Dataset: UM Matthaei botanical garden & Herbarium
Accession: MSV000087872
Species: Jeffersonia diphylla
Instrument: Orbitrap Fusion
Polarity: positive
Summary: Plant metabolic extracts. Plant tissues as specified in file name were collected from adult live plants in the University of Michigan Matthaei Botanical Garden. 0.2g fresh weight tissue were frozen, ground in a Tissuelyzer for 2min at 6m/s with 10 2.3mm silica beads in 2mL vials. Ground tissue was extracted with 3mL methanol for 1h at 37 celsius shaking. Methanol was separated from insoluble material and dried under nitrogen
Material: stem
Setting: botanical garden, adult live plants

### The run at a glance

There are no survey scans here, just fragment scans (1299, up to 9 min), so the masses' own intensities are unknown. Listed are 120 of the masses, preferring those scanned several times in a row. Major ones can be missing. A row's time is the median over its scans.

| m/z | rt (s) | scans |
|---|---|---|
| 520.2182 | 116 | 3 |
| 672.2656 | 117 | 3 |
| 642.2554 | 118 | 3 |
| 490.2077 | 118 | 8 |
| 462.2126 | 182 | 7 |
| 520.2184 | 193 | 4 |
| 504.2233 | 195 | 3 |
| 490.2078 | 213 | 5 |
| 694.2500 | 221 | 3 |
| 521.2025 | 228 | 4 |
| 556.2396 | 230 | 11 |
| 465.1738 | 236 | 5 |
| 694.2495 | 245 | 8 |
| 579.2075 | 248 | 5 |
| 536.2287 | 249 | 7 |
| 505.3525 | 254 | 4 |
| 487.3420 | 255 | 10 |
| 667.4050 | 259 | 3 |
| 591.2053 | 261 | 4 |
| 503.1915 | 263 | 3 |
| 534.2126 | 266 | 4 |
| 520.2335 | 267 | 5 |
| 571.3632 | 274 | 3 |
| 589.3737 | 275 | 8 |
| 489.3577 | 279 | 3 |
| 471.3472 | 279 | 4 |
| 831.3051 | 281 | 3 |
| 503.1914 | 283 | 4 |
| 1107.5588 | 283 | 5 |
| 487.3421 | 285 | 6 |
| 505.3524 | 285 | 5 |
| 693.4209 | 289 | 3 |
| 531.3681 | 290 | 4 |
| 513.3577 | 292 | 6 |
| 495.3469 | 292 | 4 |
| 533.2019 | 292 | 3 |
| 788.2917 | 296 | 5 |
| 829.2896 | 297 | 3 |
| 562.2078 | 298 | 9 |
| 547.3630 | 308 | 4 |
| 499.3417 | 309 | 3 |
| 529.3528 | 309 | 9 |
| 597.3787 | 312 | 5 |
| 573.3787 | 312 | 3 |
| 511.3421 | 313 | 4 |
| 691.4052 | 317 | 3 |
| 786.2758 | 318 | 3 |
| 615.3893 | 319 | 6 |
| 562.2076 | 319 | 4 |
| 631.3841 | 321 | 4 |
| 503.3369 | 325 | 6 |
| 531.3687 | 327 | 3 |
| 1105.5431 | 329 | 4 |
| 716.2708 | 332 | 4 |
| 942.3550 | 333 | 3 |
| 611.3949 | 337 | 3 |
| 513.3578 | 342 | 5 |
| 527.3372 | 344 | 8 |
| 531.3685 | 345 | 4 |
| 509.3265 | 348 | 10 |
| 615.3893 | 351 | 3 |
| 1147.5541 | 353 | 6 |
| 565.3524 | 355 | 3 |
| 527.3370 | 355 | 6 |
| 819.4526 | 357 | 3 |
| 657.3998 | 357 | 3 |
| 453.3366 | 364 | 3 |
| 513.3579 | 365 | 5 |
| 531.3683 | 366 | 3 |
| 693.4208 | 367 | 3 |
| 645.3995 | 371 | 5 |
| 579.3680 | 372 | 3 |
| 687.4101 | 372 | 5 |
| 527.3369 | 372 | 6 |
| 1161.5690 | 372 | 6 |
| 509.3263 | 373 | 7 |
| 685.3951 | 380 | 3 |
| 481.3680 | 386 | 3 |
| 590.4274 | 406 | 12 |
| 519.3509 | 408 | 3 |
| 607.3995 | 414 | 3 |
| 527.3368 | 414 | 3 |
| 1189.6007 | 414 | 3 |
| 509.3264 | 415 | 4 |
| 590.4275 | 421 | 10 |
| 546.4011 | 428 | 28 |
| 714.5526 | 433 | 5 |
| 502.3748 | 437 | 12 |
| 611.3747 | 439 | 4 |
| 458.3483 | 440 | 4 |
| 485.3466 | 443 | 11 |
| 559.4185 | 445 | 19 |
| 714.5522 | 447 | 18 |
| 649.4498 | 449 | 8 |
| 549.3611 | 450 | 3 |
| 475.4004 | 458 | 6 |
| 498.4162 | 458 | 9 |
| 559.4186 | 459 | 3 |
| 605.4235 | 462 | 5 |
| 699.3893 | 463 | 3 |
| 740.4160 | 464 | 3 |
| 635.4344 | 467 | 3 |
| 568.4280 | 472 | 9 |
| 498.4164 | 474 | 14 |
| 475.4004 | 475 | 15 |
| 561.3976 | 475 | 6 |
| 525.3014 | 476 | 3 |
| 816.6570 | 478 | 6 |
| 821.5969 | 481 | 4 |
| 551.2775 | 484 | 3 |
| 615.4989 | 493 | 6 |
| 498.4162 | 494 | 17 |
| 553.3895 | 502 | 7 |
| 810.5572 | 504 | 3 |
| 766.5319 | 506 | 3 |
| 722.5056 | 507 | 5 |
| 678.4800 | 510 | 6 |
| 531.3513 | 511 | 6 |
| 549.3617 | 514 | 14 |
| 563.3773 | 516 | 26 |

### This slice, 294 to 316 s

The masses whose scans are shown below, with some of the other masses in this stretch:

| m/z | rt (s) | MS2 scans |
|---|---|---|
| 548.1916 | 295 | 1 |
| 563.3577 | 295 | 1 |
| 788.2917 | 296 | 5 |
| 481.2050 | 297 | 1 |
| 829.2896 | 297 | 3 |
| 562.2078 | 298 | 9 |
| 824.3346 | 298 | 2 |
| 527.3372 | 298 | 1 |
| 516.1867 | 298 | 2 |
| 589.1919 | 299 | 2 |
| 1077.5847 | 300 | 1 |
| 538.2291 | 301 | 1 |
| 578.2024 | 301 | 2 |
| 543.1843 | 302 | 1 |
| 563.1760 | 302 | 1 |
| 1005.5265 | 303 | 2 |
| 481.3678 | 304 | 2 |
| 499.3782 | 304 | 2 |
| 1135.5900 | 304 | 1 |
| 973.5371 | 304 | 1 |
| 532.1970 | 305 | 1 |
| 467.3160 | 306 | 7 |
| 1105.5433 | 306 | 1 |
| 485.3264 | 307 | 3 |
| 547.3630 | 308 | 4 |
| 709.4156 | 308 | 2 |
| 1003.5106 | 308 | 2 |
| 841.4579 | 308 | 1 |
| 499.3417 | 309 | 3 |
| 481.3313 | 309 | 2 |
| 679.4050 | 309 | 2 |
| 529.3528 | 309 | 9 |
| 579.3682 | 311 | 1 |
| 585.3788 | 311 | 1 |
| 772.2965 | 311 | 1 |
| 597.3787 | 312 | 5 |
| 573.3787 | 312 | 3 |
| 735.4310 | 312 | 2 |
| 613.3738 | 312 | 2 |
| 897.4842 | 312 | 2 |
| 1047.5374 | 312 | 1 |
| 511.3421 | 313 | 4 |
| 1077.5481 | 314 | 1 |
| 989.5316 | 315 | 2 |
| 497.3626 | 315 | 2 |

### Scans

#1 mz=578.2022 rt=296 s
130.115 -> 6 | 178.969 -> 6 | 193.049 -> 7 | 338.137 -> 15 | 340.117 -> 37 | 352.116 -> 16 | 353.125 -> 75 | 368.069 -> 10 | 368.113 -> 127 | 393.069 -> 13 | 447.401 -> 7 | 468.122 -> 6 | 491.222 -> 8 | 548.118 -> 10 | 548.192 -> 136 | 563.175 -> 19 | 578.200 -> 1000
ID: Precursor loses CH2O to 548.192. Ranked ion formulas (unconfirmed): C31H32NO10+ 0.57. The first would be C31H31NO10 as [M+H]+. If C31H32NO10+: peaks explained: 548.192 C30H30NO9+, 368.113 C20H18NO6+, 340.117 C19H18NO5+, 338.137 C20H20NO4+, 193.049 C10H9O4+. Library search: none.

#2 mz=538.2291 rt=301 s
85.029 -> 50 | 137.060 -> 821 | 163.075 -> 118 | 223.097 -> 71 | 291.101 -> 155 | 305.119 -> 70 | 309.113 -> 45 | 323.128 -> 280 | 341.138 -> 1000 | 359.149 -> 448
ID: Tentatively Matairesinoside, COc1cc(CC2COC(=O)C2Cc2ccc(OC3OC(CO)C(O)C(O)C3O)c(OC)c2)ccc1O or a related isomer (C26H32O11, [M+NH4]+).
Assigned peaks: 85.029 = C4H5O2+; 137.060 = C8H9O2+; 163.075 = C10H11O2+; 223.097 = C12H15O4+; 291.101 = C19H15O3+; 341.138 = C20H21O5+; 359.149 = C20H23O6+

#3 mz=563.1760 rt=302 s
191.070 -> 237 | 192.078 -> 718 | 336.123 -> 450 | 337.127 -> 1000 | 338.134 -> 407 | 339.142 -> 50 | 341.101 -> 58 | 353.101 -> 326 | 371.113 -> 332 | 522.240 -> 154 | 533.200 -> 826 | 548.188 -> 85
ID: Best ion formula, uncertain: C27H31O13+.
Assigned peaks: 191.070 = C11H11O3+; 192.078 = C11H12O3+•; 337.127 = C17H21O7+; 339.142 = C17H23O7+; 341.101 = C19H17O6+; 353.101 = C20H17O6+; 371.113 = C20H19O7+

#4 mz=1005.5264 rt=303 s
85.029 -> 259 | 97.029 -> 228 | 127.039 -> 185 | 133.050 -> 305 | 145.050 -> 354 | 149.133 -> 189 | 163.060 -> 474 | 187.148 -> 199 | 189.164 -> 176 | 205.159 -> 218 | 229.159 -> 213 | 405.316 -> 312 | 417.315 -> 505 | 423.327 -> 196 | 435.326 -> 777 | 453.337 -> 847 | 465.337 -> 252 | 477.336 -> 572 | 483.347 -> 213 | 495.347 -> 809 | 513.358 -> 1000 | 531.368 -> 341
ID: Likely formula C49H80O21 ([M+H]+, ion C49H81O21+).
Assigned peaks: 85.029 = C4H5O2+; 97.029 = C5H5O2+; 127.039 = C6H7O3+; 133.050 = C5H9O4+; 145.050 = C6H9O4+; 163.060 = C6H11O5+; 187.148 = C14H19+; 205.159 = C14H21O+; 229.159 = C16H21O+; 405.316 = C29H41O+; 417.315 = C30H41O+; 423.327 = C29H43O2+; 435.326 = C30H43O2+; 453.337 = C30H45O3+; 465.337 = C31H45O3+; 477.336 = C32H45O3+; 483.347 = C31H47O4+; 495.347 = C32H47O4+; 513.358 = C32H49O5+

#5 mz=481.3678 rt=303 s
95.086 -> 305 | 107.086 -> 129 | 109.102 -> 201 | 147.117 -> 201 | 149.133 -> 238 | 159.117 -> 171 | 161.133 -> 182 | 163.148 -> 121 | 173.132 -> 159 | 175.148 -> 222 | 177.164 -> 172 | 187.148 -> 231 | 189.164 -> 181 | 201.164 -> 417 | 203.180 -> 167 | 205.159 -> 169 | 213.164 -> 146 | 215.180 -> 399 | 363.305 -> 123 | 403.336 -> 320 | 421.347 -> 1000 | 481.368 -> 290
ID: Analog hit: 4,5,9,9,13,20,20-heptamethyl-24-oxahexacyclo[17.3.2.0<1,18>.0<4,17>.0<5,14>.0< 8,13>]tetracos-10-yl acetate | CC(=O)OC1CCC2(C)C(CCC3(C)C2CCC2C4C5OCC4(CCC5(C)C)CCC23C)C1(C)C | [M+H-H2O]+ | delta +13.9793 | +O -H2. That gives C32H49O3+. Most simply CH2 oxidized to a carbonyl, position undetermined. Treat the relationship as a lead only.
Assigned peaks: 95.086 = C7H11+; 107.086 = C8H11+; 109.102 = C8H13+; 147.117 = C11H15+; 161.133 = C12H17+; 163.148 = C12H19+; 175.148 = C13H19+; 177.164 = C13H21+; 187.148 = C14H19+; 201.164 = C15H21+; 203.180 = C15H23+; 205.159 = C14H21O+; 213.164 = C16H21+; 215.180 = C16H23+; 421.347 = C30H45O+ (C2H4O2 lost); 481.368 = C32H49O3+ precursor

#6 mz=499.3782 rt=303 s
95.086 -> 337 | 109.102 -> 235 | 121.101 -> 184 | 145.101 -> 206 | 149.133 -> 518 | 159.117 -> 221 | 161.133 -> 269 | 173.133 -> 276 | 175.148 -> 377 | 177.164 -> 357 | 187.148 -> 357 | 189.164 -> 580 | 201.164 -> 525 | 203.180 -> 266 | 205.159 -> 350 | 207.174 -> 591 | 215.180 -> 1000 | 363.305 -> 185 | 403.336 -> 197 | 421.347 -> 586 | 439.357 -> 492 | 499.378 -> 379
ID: Ion formula C32H51O4+; adduct and structure open. Likely class: Prenol lipids.
Assigned peaks: 95.086 = C7H11+; 109.102 = C8H13+; 121.101 = C9H13+; 145.101 = C11H13+; 161.133 = C12H17+; 175.148 = C13H19+; 177.164 = C13H21+; 187.148 = C14H19+; 201.164 = C15H21+; 203.180 = C15H23+; 205.159 = C14H21O+; 207.174 = C14H23O+; 215.180 = C16H23+; 363.305 = C27H39+; 403.336 = C30H43+; 421.347 = C30H45O+ (C2H6O3 lost); 439.357 = C30H47O2+ (C2H4O2 lost); 499.378 = C32H51O4+ precursor

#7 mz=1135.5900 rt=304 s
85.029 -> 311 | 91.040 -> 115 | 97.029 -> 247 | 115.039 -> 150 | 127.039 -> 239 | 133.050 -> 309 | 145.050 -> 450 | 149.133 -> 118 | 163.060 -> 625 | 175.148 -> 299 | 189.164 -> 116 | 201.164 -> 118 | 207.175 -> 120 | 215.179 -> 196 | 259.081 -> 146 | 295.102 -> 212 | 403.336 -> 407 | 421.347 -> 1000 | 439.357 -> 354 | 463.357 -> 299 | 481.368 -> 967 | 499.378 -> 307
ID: Ion formula C55H91O24+; adduct and structure open.
Assigned peaks: 85.029 = C4H5O2+; 91.040 = C3H7O3+; 97.029 = C5H5O2+; 115.039 = C5H7O3+; 127.039 = C6H7O3+; 133.050 = C5H9O4+; 145.050 = C6H9O4+; 163.060 = C6H11O5+; 175.148 = C13H19+; 201.164 = C15H21+; 207.175 = C14H23O+; 215.179 = C16H23+; 259.081 = C11H15O7+; 295.102 = C11H19O9+; 403.336 = C30H43+; 421.347 = C30H45O+; 439.357 = C30H47O2+; 463.357 = C32H47O2+; 481.368 = C32H49O3+; 499.378 = C32H51O4+

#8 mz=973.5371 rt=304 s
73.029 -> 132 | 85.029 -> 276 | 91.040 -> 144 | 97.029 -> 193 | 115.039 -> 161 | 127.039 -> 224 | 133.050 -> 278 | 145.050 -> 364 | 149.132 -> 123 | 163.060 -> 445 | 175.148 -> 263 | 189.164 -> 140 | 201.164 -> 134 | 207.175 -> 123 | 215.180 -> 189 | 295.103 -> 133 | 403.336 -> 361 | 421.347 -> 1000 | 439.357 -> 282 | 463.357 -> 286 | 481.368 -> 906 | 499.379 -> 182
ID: Ion formula C49H81O19+; adduct and structure open.
Assigned peaks: 73.029 = C3H5O2+; 85.029 = C4H5O2+; 91.040 = C3H7O3+; 97.029 = C5H5O2+; 115.039 = C5H7O3+; 127.039 = C6H7O3+; 133.050 = C5H9O4+; 145.050 = C6H9O4+; 163.060 = C6H11O5+; 175.148 = C13H19+; 201.164 = C15H21+; 207.175 = C14H23O+; 215.180 = C16H23+; 295.103 = C11H19O9+; 403.336 = C30H43+; 421.347 = C30H45O+; 439.357 = C30H47O2+; 463.357 = C32H47O2+; 481.368 = C32H49O3+; 499.379 = C32H51O4+

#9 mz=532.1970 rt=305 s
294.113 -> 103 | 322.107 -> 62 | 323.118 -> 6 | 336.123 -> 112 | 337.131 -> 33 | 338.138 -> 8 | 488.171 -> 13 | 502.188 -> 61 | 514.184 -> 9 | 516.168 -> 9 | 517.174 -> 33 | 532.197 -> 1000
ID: Tentatively COc1cc(Cc2nccc3cc(OC)c(OC)cc23)c(C2OC(=O)c3c2ccc(OC)c3OC)cc1OC (C30H29NO8, [M+H]+).
Assigned peaks: 294.113 = C18H16NO3+; 322.107 = C19H16NO4+; 336.123 = C20H18NO4+; 337.131 = C20H19NO4+•; 338.138 = C20H20NO4+; 488.171 = C28H26NO7+ (C2H4O lost); 502.188 = C29H28NO7+ (CH2O lost); 516.168 = C29H26NO8+ (CH4 lost); 517.174 = C29H27NO8+•; 532.197 = C30H30NO8+ precursor
Candidates for C30H29NO8 [M+H]+, with the chance of each: COc1cc(Cc2nccc3cc(OC)c(OC)cc23)c(C2OC(=O)c3c2ccc(OC)c3OC)cc1OC (0.60); other (0.40)

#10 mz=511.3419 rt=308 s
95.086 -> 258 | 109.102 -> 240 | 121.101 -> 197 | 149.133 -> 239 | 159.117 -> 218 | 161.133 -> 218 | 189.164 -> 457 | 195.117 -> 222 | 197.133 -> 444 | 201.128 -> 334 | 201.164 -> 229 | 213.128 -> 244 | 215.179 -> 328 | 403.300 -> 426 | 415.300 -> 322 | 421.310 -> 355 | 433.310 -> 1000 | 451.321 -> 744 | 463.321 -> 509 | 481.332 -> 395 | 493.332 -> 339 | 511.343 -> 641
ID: Ion formula C32H47O5+; adduct and structure open.
Assigned peaks: 95.086 = C7H11+; 109.102 = C8H13+; 121.101 = C9H13+; 161.133 = C12H17+; 195.117 = C15H15+; 197.133 = C15H17+; 201.128 = C14H17O+; 201.164 = C15H21+; 213.128 = C15H17O+; 215.179 = C16H23+; 403.300 = C29H39O+; 415.300 = C30H39O+; 421.310 = C29H41O2+ (C3H6O3 lost); 433.310 = C30H41O2+ (C2H6O3 lost); 451.321 = C30H43O3+ (C2H4O2 lost); 463.321 = C31H43O3+ (CH4O2 lost); 481.332 = C31H45O4+ (CH2O lost); 493.332 = C32H45O4+ (H2O lost); 511.343 = C32H47O5+ precursor

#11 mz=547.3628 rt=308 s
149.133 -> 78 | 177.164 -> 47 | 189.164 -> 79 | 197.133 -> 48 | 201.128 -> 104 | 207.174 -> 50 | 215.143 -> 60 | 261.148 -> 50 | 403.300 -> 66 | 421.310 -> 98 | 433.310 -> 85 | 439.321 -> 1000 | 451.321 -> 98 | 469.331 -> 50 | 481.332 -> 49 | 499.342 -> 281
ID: Likely formula C32H50O7 ([M+H]+, ion C32H51O7+).
Assigned peaks: 177.164 = C13H21+; 197.133 = C15H17+; 201.128 = C14H17O+; 207.174 = C14H23O+; 215.143 = C15H19O+; 261.148 = C16H21O3+; 403.300 = C29H39O+; 421.310 = C29H41O2+; 433.310 = C30H41O2+; 439.321 = C29H43O3+; 451.321 = C30H43O3+; 469.331 = C30H45O4+ (C2H6O3 lost); 481.332 = C31H45O4+; 499.342 = C31H47O5+ (CH4O2 lost)

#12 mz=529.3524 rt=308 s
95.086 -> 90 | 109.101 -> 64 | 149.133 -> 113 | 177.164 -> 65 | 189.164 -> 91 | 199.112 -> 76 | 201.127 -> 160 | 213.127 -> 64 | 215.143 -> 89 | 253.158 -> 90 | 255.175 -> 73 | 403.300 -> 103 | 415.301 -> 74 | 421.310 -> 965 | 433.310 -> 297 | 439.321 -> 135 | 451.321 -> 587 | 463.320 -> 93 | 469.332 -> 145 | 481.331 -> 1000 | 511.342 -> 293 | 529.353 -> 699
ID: Comes out with scan 11, and the two masses fit one molecule, C32H50O7, as [M+H]+ there and [M+H-H2O]+ here. That would make the ion C32H49O6+.
Assigned peaks: 95.086 = C7H11+; 109.101 = C8H13+; 177.164 = C13H21+; 199.112 = C14H15O+; 201.127 = C14H17O+; 213.127 = C15H17O+; 215.143 = C15H19O+; 253.158 = C18H21O+; 255.175 = C18H23O+; 403.300 = C29H39O+; 415.301 = C30H39O+; 421.310 = C29H41O2+; 433.310 = C30H41O2+; 439.321 = C29H43O3+ (C3H6O3 lost); 451.321 = C30H43O3+ (C2H6O3 lost); 463.320 = C31H43O3+; 469.332 = C30H45O4+ (C2H4O2 lost); 481.331 = C31H45O4+ (CH4O2 lost); 511.342 = C32H47O5+ (H2O lost); 529.353 = C32H49O6+ precursor

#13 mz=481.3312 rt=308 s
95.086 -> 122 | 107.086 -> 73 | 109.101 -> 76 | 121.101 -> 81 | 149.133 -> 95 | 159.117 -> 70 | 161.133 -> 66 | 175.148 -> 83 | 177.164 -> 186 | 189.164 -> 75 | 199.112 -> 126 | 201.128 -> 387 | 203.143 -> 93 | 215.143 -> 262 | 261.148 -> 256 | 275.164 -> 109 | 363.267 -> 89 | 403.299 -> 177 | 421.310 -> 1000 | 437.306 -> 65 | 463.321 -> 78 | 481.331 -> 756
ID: Ion formula C31H45O4+; adduct and structure open.
Assigned peaks: 95.086 = C7H11+; 107.086 = C8H11+; 109.101 = C8H13+; 121.101 = C9H13+; 161.133 = C12H17+; 175.148 = C13H19+; 177.164 = C13H21+; 199.112 = C14H15O+; 201.128 = C14H17O+; 203.143 = C14H19O+; 215.143 = C15H19O+; 261.148 = C16H21O3+; 275.164 = C17H23O3+; 363.267 = C26H35O+; 403.299 = C29H39O+ (C2H6O3 lost); 421.310 = C29H41O2+ (C2H4O2 lost); 437.306 = C29H41O3+ (C2H4O lost); 463.321 = C31H43O3+ (H2O lost); 481.331 = C31H45O4+ precursor

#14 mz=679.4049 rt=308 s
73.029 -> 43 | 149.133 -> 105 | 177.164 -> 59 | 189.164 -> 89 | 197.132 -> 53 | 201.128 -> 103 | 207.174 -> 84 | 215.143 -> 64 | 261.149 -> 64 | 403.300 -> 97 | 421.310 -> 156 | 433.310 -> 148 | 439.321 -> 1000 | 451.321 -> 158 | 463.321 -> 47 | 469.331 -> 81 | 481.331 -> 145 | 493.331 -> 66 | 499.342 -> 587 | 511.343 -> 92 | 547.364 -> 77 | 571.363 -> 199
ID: Likely formula C37H58O11 ([M+H]+, ion C37H59O11+).
Assigned peaks: 73.029 = C3H5O2+; 177.164 = C13H21+; 197.132 = C15H17+; 201.128 = C14H17O+; 207.174 = C14H23O+; 215.143 = C15H19O+; 261.149 = C16H21O3+; 421.310 = C29H41O2+; 439.321 = C29H43O3+; 451.321 = C30H43O3+; 469.331 = C30H45O4+; 481.331 = C31H45O4+; 499.342 = C31H47O5+; 511.343 = C32H47O5+; 547.364 = C32H51O7+; 571.363 = C34H51O7+

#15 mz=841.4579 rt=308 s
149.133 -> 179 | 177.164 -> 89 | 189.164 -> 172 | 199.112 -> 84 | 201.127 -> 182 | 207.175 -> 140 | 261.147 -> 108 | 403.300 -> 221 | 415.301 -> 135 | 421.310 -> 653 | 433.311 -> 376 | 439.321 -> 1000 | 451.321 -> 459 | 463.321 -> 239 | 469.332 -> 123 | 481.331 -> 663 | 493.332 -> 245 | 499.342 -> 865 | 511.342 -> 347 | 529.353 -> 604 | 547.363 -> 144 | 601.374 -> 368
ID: Likely formula C43H68O16 ([M+H]+, ion C43H69O16+).
Assigned peaks: 177.164 = C13H21+; 199.112 = C14H15O+; 201.127 = C14H17O+; 207.175 = C14H23O+; 403.300 = C29H39O+; 415.301 = C30H39O+; 421.310 = C29H41O2+; 433.311 = C30H41O2+; 439.321 = C29H43O3+; 451.321 = C30H43O3+; 463.321 = C31H43O3+; 469.332 = C30H45O4+; 481.331 = C31H45O4+; 493.332 = C32H45O4+; 499.342 = C31H47O5+; 511.342 = C32H47O5+; 529.353 = C32H49O6+; 547.363 = C32H51O7+; 601.374 = C35H53O8+

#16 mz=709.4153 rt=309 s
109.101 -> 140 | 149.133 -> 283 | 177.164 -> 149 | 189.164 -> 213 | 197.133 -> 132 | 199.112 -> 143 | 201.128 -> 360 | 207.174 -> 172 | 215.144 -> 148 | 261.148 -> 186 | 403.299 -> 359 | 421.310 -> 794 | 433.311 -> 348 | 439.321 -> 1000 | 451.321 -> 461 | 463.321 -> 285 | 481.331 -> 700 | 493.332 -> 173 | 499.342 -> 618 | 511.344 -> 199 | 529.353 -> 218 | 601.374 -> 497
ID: Likely formula C38H60O12 ([M+H]+, ion C38H61O12+).
Assigned peaks: 109.101 = C8H13+; 177.164 = C13H21+; 197.133 = C15H17+; 199.112 = C14H15O+; 201.128 = C14H17O+; 207.174 = C14H23O+; 215.144 = C15H19O+; 261.148 = C16H21O3+; 421.310 = C29H41O2+; 439.321 = C29H43O3+; 451.321 = C30H43O3+; 481.331 = C31H45O4+; 499.342 = C31H47O5+; 511.344 = C32H47O5+; 529.353 = C32H49O6+; 601.374 = C35H53O8+

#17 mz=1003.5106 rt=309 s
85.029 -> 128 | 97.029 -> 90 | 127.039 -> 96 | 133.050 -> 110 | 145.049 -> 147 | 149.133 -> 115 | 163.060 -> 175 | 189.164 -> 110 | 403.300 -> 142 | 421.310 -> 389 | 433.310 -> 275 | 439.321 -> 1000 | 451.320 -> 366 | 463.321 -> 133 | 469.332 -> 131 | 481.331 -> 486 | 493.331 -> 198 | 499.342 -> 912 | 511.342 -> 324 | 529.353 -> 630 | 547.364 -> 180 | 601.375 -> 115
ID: Likely formula C49H78O21 ([M+H]+, ion C49H79O21+).
Assigned peaks: 85.029 = C4H5O2+; 97.029 = C5H5O2+; 127.039 = C6H7O3+; 133.050 = C5H9O4+; 145.049 = C6H9O4+; 163.060 = C6H11O5+; 403.300 = C29H39O+; 421.310 = C29H41O2+; 433.310 = C30H41O2+; 439.321 = C29H43O3+; 451.320 = C30H43O3+; 463.321 = C31H43O3+; 469.332 = C30H45O4+; 481.331 = C31H45O4+; 493.331 = C32H45O4+; 499.342 = C31H47O5+; 511.342 = C32H47O5+; 601.375 = C35H53O8+

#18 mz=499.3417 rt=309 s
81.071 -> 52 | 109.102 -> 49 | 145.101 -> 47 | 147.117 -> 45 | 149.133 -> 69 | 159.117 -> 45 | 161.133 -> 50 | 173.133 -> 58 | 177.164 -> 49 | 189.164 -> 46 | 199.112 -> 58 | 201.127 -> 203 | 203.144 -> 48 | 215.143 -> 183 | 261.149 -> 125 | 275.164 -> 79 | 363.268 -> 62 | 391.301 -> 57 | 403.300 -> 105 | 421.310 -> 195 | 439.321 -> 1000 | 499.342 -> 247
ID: Ion formula C31H47O5+; adduct and structure open.
Assigned peaks: 81.071 = C6H9+; 109.102 = C8H13+; 145.101 = C11H13+; 147.117 = C11H15+; 161.133 = C12H17+; 177.164 = C13H21+; 199.112 = C14H15O+; 201.127 = C14H17O+; 203.144 = C14H19O+; 215.143 = C15H19O+; 261.149 = C16H21O3+; 275.164 = C17H23O3+; 363.268 = C26H35O+; 391.301 = C28H39O+; 403.300 = C29H39O+; 421.310 = C29H41O2+ (C2H6O3 lost); 439.321 = C29H43O3+ (C2H4O2 lost); 499.342 = C31H47O5+ precursor

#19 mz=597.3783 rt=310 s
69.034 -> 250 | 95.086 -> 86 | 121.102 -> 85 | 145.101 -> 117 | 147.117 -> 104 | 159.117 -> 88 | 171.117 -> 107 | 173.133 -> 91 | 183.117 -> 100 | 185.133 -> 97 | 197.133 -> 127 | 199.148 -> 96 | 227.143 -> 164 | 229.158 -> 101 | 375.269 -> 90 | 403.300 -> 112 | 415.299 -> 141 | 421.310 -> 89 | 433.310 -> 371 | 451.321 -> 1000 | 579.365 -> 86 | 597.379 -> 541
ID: Ion formula C36H53O7+; adduct and structure open.
Assigned peaks: 69.034 = C4H5O+; 95.086 = C7H11+; 121.102 = C9H13+; 145.101 = C11H13+; 147.117 = C11H15+; 171.117 = C13H15+; 183.117 = C14H15+; 185.133 = C14H17+; 197.133 = C15H17+; 199.148 = C15H19+; 227.143 = C16H19O+; 229.158 = C16H21O+; 375.269 = C27H35O+; 403.300 = C29H39O+; 415.299 = C30H39O+; 421.310 = C29H41O2+; 433.310 = C30H41O2+; 451.321 = C30H43O3+; 597.379 = C36H53O7+ precursor

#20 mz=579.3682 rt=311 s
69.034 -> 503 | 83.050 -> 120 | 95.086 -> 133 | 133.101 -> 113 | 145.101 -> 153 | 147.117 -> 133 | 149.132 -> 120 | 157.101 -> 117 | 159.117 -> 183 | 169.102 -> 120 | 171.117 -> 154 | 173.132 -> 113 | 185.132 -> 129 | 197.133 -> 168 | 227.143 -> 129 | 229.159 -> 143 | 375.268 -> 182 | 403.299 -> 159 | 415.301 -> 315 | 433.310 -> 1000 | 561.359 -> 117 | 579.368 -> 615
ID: Best ion formula, uncertain: C36H51O6+.
Assigned peaks: 69.034 = C4H5O+; 83.050 = C5H7O+; 95.086 = C7H11+; 133.101 = C10H13+; 145.101 = C11H13+; 147.117 = C11H15+; 157.101 = C12H13+; 169.102 = C13H13+; 171.117 = C13H15+; 185.132 = C14H17+; 197.133 = C15H17+; 227.143 = C16H19O+; 229.159 = C16H21O+; 375.268 = C27H35O+; 403.299 = C29H39O+; 415.301 = C30H39O+; 433.310 = C30H41O2+; 561.359 = C36H49O5+ (H2O lost); 579.368 = C36H51O6+ precursor

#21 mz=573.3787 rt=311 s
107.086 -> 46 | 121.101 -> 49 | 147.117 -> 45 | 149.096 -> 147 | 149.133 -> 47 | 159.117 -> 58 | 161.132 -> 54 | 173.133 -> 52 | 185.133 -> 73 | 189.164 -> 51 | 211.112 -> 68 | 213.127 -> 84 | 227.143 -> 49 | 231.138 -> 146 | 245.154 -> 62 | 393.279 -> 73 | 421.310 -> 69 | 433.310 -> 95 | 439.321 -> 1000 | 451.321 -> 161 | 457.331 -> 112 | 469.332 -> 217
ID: Ion formula C34H53O7+; adduct and structure open.
Assigned peaks: 107.086 = C8H11+; 121.101 = C9H13+; 147.117 = C11H15+; 149.096 = C10H13O+; 161.132 = C12H17+; 185.133 = C14H17+; 211.112 = C15H15O+; 213.127 = C15H17O+; 227.143 = C16H19O+; 231.138 = C15H19O2+; 245.154 = C16H21O2+; 393.279 = C27H37O2+; 421.310 = C29H41O2+; 439.321 = C29H43O3+; 451.321 = C30H43O3+; 457.331 = C29H45O4+; 469.332 = C30H45O4+

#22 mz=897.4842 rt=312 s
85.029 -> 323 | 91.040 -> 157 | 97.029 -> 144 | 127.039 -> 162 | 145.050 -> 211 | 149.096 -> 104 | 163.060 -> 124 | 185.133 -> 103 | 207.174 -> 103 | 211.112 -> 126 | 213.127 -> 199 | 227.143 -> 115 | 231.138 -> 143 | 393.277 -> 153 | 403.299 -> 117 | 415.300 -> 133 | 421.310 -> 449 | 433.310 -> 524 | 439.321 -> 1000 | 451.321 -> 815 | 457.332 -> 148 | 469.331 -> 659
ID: Ion formula C46H73O17+; adduct and structure open.
Assigned peaks: 85.029 = C4H5O2+; 91.040 = C3H7O3+; 97.029 = C5H5O2+; 127.039 = C6H7O3+; 145.050 = C6H9O4+; 149.096 = C10H13O+; 163.060 = C6H11O5+; 185.133 = C14H17+; 207.174 = C14H23O+; 211.112 = C15H15O+; 213.127 = C15H17O+; 227.143 = C16H19O+; 231.138 = C15H19O2+; 393.277 = C27H37O2+; 403.299 = C29H39O+; 415.300 = C30H39O+; 421.310 = C29H41O2+; 433.310 = C30H41O2+; 439.321 = C29H43O3+; 451.321 = C30H43O3+; 457.332 = C29H45O4+; 469.331 = C30H45O4+

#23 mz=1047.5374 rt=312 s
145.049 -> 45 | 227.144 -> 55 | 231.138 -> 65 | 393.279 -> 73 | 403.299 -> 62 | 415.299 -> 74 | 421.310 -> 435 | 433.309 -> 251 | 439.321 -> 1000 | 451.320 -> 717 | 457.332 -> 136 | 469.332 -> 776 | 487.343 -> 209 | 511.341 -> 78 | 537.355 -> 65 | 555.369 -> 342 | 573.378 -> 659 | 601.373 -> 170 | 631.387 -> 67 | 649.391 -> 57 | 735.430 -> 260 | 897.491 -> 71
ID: Ion formula C51H83O22+; adduct and structure open.
Assigned peaks: 145.049 = C6H9O4+; 227.144 = C16H19O+; 231.138 = C15H19O2+; 393.279 = C27H37O2+; 403.299 = C29H39O+; 415.299 = C30H39O+; 421.310 = C29H41O2+; 433.309 = C30H41O2+; 439.321 = C29H43O3+; 451.320 = C30H43O3+; 457.332 = C29H45O4+; 469.332 = C30H45O4+; 487.343 = C30H47O5+; 511.341 = C32H47O5+; 601.373 = C35H53O8+; 735.430 = C40H63O12+; 897.491 = C39H77O22+

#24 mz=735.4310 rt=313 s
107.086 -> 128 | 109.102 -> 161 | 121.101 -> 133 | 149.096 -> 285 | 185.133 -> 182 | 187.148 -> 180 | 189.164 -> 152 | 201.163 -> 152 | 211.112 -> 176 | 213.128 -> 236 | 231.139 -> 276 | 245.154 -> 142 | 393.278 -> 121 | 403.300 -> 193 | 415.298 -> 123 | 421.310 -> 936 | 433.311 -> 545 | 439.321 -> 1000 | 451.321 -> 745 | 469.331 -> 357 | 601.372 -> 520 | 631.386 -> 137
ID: Ion formula C40H63O12+; adduct and structure open.
Assigned peaks: 107.086 = C8H11+; 109.102 = C8H13+; 121.101 = C9H13+; 149.096 = C10H13O+; 185.133 = C14H17+; 187.148 = C14H19+; 201.163 = C15H21+; 211.112 = C15H15O+; 213.128 = C15H17O+; 231.139 = C15H19O2+; 245.154 = C16H21O2+; 393.278 = C27H37O2+; 403.300 = C29H39O+; 421.310 = C29H41O2+; 433.311 = C30H41O2+; 439.321 = C29H43O3+; 451.321 = C30H43O3+; 469.331 = C30H45O4+; 601.372 = C35H53O8+; 631.386 = C36H55O9+

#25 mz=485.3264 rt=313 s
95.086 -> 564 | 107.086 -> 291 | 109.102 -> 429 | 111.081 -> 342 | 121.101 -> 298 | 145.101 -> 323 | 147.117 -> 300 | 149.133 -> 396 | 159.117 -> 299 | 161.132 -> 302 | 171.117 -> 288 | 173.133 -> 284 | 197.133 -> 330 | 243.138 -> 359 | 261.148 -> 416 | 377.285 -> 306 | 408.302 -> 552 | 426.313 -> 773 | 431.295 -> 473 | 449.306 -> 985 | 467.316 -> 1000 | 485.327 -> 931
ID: Ion formula C30H45O5+; adduct and structure open.
Assigned peaks: 95.086 = C7H11+; 107.086 = C8H11+; 109.102 = C8H13+; 111.081 = C7H11O+; 121.101 = C9H13+; 145.101 = C11H13+; 147.117 = C11H15+; 161.132 = C12H17+; 171.117 = C13H15+; 197.133 = C15H17+; 243.138 = C16H19O2+; 261.148 = C16H21O3+; 377.285 = C27H37O+; 408.302 = C28H40O2+•; 426.313 = C28H42O3+•; 431.295 = C30H39O2+ (3 H2O lost); 449.306 = C30H41O3+ (2 H2O lost); 467.316 = C30H43O4+ (H2O lost); 485.327 = C30H45O5+ precursor

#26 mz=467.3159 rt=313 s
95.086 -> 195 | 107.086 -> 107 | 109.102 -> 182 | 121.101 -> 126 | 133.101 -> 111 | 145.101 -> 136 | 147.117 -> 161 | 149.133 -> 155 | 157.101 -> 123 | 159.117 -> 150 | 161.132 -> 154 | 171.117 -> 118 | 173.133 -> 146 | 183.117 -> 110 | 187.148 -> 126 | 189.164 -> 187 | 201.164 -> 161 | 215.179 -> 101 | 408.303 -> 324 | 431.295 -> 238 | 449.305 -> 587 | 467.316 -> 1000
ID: Ion formula C30H43O4+; adduct and structure open.
Assigned peaks: 95.086 = C7H11+; 107.086 = C8H11+; 109.102 = C8H13+; 121.101 = C9H13+; 133.101 = C10H13+; 145.101 = C11H13+; 147.117 = C11H15+; 157.101 = C12H13+; 161.132 = C12H17+; 171.117 = C13H15+; 183.117 = C14H15+; 187.148 = C14H19+; 201.164 = C15H21+; 215.179 = C16H23+; 408.303 = C28H40O2+•; 431.295 = C30H39O2+ (2 H2O lost); 449.305 = C30H41O3+ (H2O lost); 467.316 = C30H43O4+ precursor

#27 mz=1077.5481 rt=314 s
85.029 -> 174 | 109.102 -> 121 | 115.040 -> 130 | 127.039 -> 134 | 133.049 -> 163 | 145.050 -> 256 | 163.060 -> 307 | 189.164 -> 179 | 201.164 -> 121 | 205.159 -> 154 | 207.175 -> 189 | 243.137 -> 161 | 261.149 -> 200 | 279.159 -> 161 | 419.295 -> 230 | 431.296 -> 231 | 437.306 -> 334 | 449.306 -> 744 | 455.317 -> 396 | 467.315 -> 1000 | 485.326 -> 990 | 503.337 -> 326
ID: Best ion formula, uncertain: C52H85O23+.
Assigned peaks: 85.029 = C4H5O2+; 109.102 = C8H13+; 115.040 = C5H7O3+; 127.039 = C6H7O3+; 133.049 = C5H9O4+; 145.050 = C6H9O4+; 163.060 = C6H11O5+; 201.164 = C15H21+; 205.159 = C14H21O+; 207.175 = C14H23O+; 243.137 = C16H19O2+; 261.149 = C16H21O3+; 279.159 = C16H23O4+; 419.295 = C29H39O2+; 431.296 = C30H39O2+; 437.306 = C29H41O3+; 449.306 = C30H41O3+; 455.317 = C29H43O4+; 467.315 = C30H43O4+; 485.326 = C30H45O5+; 503.337 = C30H47O6+

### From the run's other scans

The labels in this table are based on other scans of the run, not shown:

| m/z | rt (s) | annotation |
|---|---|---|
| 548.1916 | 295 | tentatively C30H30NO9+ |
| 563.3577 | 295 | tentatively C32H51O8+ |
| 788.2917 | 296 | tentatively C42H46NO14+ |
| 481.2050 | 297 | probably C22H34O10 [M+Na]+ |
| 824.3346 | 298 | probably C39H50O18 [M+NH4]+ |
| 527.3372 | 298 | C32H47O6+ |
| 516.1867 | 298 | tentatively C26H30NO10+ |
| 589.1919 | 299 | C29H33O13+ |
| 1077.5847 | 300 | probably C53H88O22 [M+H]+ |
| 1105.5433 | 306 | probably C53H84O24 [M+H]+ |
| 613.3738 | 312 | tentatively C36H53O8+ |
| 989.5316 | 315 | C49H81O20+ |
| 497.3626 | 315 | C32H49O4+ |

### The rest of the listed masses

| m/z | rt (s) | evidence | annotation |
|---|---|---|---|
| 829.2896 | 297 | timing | probably [M+Na]+ of the molecule that gives 824.3346 (C39H50O18) |
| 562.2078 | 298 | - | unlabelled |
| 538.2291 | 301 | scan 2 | tentatively Matairesinoside or an isomer, C26H32O11 [M+NH4]+ |
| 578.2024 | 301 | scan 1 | unlabelled |
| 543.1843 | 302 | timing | probably [M+Na]+ of the molecule that gives 538.2291 (tentatively Matairesinoside or an isomer) |
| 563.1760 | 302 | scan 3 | tentatively C27H31O13+ |
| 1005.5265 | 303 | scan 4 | probably C49H80O21 [M+H]+ |
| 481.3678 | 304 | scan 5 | C32H49O3+ |
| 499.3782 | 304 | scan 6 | C32H51O4+ |
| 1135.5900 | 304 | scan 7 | C55H91O24+ |
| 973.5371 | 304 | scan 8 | C49H81O19+ |
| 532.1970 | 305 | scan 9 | tentatively COc1cc(Cc2nccc3cc(OC)c(OC)cc23)c(C2OC(=O)c3c2ccc(OC)c3OC)cc1OC, C30H29NO8 [M+H]+ |
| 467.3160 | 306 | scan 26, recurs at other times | C30H43O4+ (perhaps background, or a peak's tail) |
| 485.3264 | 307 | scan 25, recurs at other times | C30H45O5+ (perhaps background, or a peak's tail) |
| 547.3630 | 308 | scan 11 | probably C32H50O7 [M+H]+ |
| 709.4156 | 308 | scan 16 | probably C38H60O12 [M+H]+ |
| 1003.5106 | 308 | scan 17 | probably C49H78O21 [M+H]+ |
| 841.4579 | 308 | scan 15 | probably C43H68O16 [M+H]+ |
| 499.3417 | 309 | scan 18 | C31H47O5+ |
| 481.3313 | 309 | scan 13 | C31H45O4+ |
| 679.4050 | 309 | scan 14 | probably C37H58O11 [M+H]+ |
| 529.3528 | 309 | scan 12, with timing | probably [M+H-H2O]+ of the molecule that gives 547.3630 (C32H50O7) |
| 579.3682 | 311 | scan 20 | tentatively C36H51O6+ |
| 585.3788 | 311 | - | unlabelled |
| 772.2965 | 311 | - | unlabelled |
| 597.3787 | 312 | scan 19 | C36H53O7+ |
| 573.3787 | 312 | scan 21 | C34H53O7+ |
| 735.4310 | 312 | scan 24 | C40H63O12+ |
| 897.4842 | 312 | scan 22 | C46H73O17+ |
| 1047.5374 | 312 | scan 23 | C51H83O22+ |
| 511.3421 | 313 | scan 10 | C32H47O5+ |
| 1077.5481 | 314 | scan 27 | tentatively C52H85O23+ |

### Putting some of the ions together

- At 298 s, 2 masses probably come from one molecule, C39H50O18: 824.3346 [M+NH4]+ and 829.2896 [M+Na]+.
- At 301 s, 2 masses probably come from one molecule, tentatively Matairesinoside or an isomer (C26H32O11): 538.2291 [M+NH4]+ and 543.1843 [M+Na]+.
- At 308 s, 2 masses probably come from one molecule, C32H50O7: 547.3630 [M+H]+ and 529.3528 [M+H-H2O]+.